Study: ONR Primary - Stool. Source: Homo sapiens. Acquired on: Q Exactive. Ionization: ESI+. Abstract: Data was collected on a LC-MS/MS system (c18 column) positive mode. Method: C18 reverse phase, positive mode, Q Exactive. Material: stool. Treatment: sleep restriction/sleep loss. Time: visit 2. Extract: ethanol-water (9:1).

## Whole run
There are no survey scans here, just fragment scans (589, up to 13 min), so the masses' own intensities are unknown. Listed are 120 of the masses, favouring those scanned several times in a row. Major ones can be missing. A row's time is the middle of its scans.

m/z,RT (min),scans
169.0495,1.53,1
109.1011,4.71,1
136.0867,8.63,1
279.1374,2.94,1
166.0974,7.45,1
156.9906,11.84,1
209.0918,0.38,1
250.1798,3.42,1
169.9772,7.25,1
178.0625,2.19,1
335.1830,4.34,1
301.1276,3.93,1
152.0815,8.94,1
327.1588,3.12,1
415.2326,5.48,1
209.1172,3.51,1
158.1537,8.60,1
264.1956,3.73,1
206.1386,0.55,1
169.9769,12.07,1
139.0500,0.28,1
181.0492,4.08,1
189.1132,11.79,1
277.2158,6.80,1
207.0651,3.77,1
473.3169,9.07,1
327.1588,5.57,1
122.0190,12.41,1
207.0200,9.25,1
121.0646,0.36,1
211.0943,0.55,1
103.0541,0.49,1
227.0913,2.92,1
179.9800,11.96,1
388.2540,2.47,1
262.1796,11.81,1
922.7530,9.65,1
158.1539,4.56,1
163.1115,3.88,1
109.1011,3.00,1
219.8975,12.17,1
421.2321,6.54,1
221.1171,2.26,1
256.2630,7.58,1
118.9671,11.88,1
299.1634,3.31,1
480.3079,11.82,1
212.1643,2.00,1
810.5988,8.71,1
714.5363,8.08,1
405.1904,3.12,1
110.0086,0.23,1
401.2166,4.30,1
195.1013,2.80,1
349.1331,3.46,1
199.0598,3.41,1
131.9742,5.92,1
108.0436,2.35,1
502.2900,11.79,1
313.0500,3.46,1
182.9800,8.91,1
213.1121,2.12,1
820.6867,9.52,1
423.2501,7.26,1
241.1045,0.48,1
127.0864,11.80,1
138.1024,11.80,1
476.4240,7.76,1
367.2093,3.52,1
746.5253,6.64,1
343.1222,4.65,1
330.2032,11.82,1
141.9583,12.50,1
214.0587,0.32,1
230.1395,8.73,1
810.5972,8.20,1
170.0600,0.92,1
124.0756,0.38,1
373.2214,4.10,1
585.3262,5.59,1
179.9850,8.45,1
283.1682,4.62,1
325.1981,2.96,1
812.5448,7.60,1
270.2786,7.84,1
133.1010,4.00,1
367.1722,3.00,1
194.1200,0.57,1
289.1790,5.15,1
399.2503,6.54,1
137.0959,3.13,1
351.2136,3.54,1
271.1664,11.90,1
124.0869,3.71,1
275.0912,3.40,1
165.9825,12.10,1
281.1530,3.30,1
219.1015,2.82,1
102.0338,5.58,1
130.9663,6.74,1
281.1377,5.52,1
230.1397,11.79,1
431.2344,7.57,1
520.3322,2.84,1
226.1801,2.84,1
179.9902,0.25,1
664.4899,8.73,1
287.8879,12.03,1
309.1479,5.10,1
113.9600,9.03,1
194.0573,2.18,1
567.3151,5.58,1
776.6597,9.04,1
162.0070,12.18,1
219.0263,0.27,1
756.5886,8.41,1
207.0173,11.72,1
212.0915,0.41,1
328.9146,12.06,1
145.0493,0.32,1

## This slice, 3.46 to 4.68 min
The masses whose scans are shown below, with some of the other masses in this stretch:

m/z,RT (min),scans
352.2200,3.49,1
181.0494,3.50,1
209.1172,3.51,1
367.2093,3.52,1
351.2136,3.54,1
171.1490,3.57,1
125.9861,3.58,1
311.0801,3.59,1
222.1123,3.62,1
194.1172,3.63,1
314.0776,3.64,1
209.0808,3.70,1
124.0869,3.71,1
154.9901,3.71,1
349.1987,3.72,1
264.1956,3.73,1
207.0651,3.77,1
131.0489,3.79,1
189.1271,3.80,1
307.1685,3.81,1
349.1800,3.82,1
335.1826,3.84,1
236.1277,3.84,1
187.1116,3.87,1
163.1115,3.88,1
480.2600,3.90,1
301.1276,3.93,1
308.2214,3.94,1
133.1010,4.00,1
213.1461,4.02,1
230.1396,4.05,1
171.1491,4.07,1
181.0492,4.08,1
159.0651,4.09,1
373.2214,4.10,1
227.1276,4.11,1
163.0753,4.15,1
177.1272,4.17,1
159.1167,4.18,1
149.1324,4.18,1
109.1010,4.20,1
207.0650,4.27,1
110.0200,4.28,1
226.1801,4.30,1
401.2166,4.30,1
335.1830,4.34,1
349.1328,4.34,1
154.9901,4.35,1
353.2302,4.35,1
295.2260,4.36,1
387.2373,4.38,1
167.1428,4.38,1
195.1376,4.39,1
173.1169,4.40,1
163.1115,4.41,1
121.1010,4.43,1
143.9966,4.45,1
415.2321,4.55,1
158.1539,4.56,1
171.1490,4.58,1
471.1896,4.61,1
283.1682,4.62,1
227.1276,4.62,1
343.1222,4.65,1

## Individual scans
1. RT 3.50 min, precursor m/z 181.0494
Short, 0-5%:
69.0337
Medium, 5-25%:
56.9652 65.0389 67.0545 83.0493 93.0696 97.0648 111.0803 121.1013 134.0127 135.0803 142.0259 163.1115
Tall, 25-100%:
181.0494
Likely formula C9H8O4 ([M+H]+, ion C9H9O4+).

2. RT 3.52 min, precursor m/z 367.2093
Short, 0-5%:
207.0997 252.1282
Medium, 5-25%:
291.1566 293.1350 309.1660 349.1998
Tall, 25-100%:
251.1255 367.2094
Losses from the precursor: H2O to 349.1998. Likely formula C18H32O6 ([M+Na]+, ion C18H32NaO6+).

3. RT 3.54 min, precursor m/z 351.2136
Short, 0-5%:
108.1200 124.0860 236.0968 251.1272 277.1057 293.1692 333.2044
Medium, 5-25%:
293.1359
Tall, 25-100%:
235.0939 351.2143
Likely formula C18H32O5 ([M+Na]+, ion C18H32NaO5+).

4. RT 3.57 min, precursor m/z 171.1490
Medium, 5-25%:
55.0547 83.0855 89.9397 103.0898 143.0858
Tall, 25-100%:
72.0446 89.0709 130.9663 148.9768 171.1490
[M+H]+ of C9H18N2O; best candidate, uncertain: 3-Cyclohexyl-1,1-dimethylurea, CN(C)C(=O)NC1CCCCC1.
Ranked candidates for C9H18N2O [M+H]+: 58% 3-Cyclohexyl-1,1-dimethylurea, CN(C)C(=O)NC1CCCCC1; 42% not listed

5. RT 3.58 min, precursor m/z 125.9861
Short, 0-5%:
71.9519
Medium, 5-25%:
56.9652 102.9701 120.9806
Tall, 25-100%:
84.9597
Likely calcium adduct ion: CaC3H4NO2+.

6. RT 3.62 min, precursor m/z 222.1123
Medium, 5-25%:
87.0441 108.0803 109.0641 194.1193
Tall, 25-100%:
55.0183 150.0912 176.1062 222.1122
Losses from the precursor: CH2O2 to 176.1062. Likely formula C12H15NO3 ([M+H]+, ion C12H16NO3+).

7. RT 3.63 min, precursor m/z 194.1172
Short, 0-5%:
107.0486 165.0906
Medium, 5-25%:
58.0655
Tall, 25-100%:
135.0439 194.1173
Losses from the precursor: C3H9N to 135.0439. [M]+ of C11H16NO2; a weak lead is (4-carboxyphenyl)methyl-trimethylazanium, C[N+](C)(C)Cc1ccc(C(=O)O)cc1 or something close to it.
Ranked candidates for C11H16NO2 [M]+: 27% (4-carboxyphenyl)methyl-trimethylazanium, C[N+](C)(C)Cc1ccc(C(=O)O)cc1; 6% (3-carboxyphenyl)methyl-trimethylazanium, C[N+](C)(C)Cc1cccc(C(=O)O)c1; 67% not listed

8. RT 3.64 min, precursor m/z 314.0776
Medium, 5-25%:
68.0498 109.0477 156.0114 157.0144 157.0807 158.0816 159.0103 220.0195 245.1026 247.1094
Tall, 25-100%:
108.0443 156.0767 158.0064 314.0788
Fragments with one fitting formula: 156.0767 C6H10N3O2+, 108.0443 C6H6NO+, 68.0498 C4H6N+. Formula: undetermined. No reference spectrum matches.

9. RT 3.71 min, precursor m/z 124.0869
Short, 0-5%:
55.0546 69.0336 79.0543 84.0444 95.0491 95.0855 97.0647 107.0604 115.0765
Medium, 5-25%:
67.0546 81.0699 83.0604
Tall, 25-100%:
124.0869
Losses from the precursor: NH3 to 107.0604. Composition C6H10N3+; not identified further.

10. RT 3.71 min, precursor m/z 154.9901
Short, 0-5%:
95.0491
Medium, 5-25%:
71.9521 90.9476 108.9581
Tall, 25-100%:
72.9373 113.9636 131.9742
Reads as inorganic or metal-containing ion.

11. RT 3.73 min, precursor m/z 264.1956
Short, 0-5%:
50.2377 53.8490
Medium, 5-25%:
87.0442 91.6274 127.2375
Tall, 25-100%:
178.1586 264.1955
Composition C16H26NO2+; not identified further.

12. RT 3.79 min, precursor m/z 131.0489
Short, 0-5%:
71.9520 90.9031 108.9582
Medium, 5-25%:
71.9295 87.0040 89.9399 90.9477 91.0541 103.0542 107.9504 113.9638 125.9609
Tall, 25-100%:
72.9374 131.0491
Losses from the precursor: CO to 103.0542. [M+H-H2O]+ of C9H8O2; best candidate, uncertain: Cinnamic acid, O=C(O)C=Cc1ccccc1.

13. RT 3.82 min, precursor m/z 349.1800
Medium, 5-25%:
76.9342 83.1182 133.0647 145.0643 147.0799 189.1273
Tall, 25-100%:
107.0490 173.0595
Fragments with one fitting formula: 147.0799 C10H11O+, 145.0643 C10H9O+, 107.0490 C7H7O+. Formula candidates: C23H25O3+ 0.76. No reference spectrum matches.

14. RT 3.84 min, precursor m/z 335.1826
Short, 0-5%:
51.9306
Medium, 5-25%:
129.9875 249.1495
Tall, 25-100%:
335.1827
Best ion formula, uncertain: C17H28NaO5+.

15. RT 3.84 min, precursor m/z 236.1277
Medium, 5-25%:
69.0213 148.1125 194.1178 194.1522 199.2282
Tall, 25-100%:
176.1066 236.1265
Losses from the precursor: C2H2O to 194.1178, C2H4O2 to 176.1066. Likely formula C13H17NO3 ([M+H]+, ion C13H18NO3+).

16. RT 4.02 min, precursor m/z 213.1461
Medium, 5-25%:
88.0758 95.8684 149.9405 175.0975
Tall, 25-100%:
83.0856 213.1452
Formula: undetermined. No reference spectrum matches.

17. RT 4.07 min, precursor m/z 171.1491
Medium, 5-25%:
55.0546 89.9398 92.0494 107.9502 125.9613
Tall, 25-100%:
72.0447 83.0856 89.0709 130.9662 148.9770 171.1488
Likely formula C9H18N2O ([M+H]+, ion C9H19N2O+).
Ranked candidates for C9H18N2O [M+H]+: 25% 3-Cyclohexyl-1,1-dimethylurea, CN(C)C(=O)NC1CCCCC1; 75% not listed

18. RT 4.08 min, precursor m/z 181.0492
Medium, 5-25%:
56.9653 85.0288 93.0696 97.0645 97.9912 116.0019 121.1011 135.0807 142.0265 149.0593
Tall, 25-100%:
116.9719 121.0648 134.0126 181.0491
Composition C9H9O4+; not identified further.

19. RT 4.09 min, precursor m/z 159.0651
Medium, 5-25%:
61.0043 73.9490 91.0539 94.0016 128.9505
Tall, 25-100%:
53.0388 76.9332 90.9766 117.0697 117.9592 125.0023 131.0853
Fragments with one fitting formula: 91.0539 C7H7+, 53.0388 C4H5+. Commonly read as 91.0539 (benzyl or tropylium), though other structures fit. Formula: undetermined. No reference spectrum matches.

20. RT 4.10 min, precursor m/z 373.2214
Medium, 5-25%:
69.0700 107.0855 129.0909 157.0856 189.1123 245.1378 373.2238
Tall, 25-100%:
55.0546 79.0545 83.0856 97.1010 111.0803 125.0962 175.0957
Best ion formula, uncertain: C19H33O7+.

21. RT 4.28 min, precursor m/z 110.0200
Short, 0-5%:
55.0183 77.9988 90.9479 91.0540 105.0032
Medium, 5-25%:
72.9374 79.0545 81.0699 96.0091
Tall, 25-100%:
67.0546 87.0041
Formula: undetermined. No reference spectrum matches.

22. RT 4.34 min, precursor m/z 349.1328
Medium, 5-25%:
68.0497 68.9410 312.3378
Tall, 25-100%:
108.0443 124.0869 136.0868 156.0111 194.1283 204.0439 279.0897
Best ion formula, uncertain: C16H21N4O3S+. Class: Benzene and substituted derivatives.

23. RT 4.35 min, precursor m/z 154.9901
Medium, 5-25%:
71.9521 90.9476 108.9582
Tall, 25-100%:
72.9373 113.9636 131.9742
Reads as inorganic or metal-containing ion.

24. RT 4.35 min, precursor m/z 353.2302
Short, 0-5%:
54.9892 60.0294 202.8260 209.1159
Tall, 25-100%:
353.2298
Best ion formula, uncertain: C18H34NaO5+. Another ion of the same compound would help confirm this.

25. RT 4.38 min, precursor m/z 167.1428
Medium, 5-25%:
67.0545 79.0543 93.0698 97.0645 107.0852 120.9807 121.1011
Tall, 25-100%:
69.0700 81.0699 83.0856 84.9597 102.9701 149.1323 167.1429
Losses from the precursor: H2O to 149.1323, C2H6O to 121.1011. Composition C11H19O+; not identified further.

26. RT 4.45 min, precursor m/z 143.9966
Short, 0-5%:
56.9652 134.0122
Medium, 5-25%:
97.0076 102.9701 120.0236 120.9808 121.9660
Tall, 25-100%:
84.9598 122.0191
Reads as inorganic or metal-containing ion. This scan alone may not settle the call.

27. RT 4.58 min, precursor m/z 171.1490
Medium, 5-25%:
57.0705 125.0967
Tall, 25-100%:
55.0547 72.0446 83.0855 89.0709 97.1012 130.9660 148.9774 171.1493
[M+H]+ of C9H18N2O; best candidate, uncertain: 3-Cyclohexyl-1,1-dimethylurea, CN(C)C(=O)NC1CCCCC1.
Ranked candidates for C9H18N2O [M+H]+: 57% 3-Cyclohexyl-1,1-dimethylurea, CN(C)C(=O)NC1CCCCC1; 43% not listed

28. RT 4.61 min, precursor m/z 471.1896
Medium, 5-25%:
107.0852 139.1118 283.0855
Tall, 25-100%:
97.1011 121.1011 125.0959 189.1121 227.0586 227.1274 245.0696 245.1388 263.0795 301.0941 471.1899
Fragments with one fitting formula: 139.1118 C9H15O+, 125.0959 C8H13O+, 121.1011 C9H13+, 107.0852 C8H11+, 97.1011 C7H13+. Formula: undetermined. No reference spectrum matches.

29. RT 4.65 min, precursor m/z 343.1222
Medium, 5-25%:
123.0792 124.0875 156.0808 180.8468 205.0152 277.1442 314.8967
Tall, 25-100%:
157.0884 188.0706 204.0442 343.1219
Fragments with one fitting formula: 156.0808 C11H10N+. Formula candidates: C17H19N4O2S+ 0.68. If right, neutral C17H18N4O2S, [M+H]+. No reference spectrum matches.

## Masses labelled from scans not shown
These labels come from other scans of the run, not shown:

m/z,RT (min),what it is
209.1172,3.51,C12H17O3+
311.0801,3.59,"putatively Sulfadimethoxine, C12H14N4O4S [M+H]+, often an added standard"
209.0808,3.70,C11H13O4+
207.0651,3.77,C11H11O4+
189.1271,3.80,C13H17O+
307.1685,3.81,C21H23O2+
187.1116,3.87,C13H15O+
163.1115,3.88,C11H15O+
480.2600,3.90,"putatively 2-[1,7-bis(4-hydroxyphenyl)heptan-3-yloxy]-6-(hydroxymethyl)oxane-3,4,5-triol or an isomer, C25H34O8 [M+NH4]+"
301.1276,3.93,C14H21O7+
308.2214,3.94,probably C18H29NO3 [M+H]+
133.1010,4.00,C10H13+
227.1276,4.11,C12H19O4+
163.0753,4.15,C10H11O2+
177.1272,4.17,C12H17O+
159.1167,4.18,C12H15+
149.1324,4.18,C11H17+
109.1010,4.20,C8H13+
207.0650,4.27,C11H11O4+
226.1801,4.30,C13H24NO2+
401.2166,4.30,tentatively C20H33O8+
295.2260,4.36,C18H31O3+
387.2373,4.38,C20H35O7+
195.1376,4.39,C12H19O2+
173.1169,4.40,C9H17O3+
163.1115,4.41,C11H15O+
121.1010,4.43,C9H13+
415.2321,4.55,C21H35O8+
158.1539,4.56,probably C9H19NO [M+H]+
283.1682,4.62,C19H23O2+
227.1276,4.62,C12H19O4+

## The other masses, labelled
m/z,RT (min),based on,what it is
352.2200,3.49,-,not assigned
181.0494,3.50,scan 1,probably C9H8O4 [M+H]+
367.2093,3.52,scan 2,probably C18H32O6 [M+Na]+
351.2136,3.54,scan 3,probably C18H32O5 [M+Na]+
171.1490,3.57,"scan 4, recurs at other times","tentatively 3-Cyclohexyl-1,1-dimethylurea, C9H18N2O [M+H]+ (perhaps background, or a peak's tail)"
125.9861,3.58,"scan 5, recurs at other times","probably a calcium adduct ion (perhaps background, or a peak's tail)"
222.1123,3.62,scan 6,probably C12H15NO3 [M+H]+
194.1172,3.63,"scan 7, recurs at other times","tentatively (4-carboxyphenyl)methyl-trimethylazanium or an isomer, C11H16NO2 [M]+, usually a lab contaminant (perhaps background, or a peak's tail)"
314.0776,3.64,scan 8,not assigned
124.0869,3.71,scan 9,probably C6H10N3+
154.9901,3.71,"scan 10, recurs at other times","probably an inorganic or metal-containing ion (perhaps background, or a peak's tail)"
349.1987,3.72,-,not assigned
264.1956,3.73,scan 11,C16H26NO2+
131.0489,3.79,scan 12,"tentatively Cinnamic acid, C9H8O2 [M+H-H2O]+"
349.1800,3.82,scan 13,not assigned
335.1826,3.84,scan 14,tentatively C17H28NaO5+
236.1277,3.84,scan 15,probably C13H17NO3 [M+H]+
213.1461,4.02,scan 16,not assigned
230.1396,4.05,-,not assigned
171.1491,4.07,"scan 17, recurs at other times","probably C9H18N2O [M+H]+ (perhaps background, or a peak's tail)"
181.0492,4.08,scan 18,probably C9H9O4+
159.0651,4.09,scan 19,not assigned
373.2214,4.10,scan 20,tentatively C19H33O7+
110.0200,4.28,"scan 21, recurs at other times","not assigned (perhaps background, or a peak's tail)"
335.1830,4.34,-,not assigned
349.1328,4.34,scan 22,tentatively C16H21N4O3S+
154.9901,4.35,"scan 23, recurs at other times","probably an inorganic or metal-containing ion (perhaps background, or a peak's tail)"
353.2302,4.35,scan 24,tentatively C18H34NaO5+
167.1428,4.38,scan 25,C11H19O+
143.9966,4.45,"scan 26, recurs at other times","probably an inorganic or metal-containing ion (perhaps background, or a peak's tail)"
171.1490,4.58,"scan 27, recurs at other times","tentatively 3-Cyclohexyl-1,1-dimethylurea, C9H18N2O [M+H]+ (perhaps background, or a peak's tail)"
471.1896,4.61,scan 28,not assigned
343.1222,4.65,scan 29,not assigned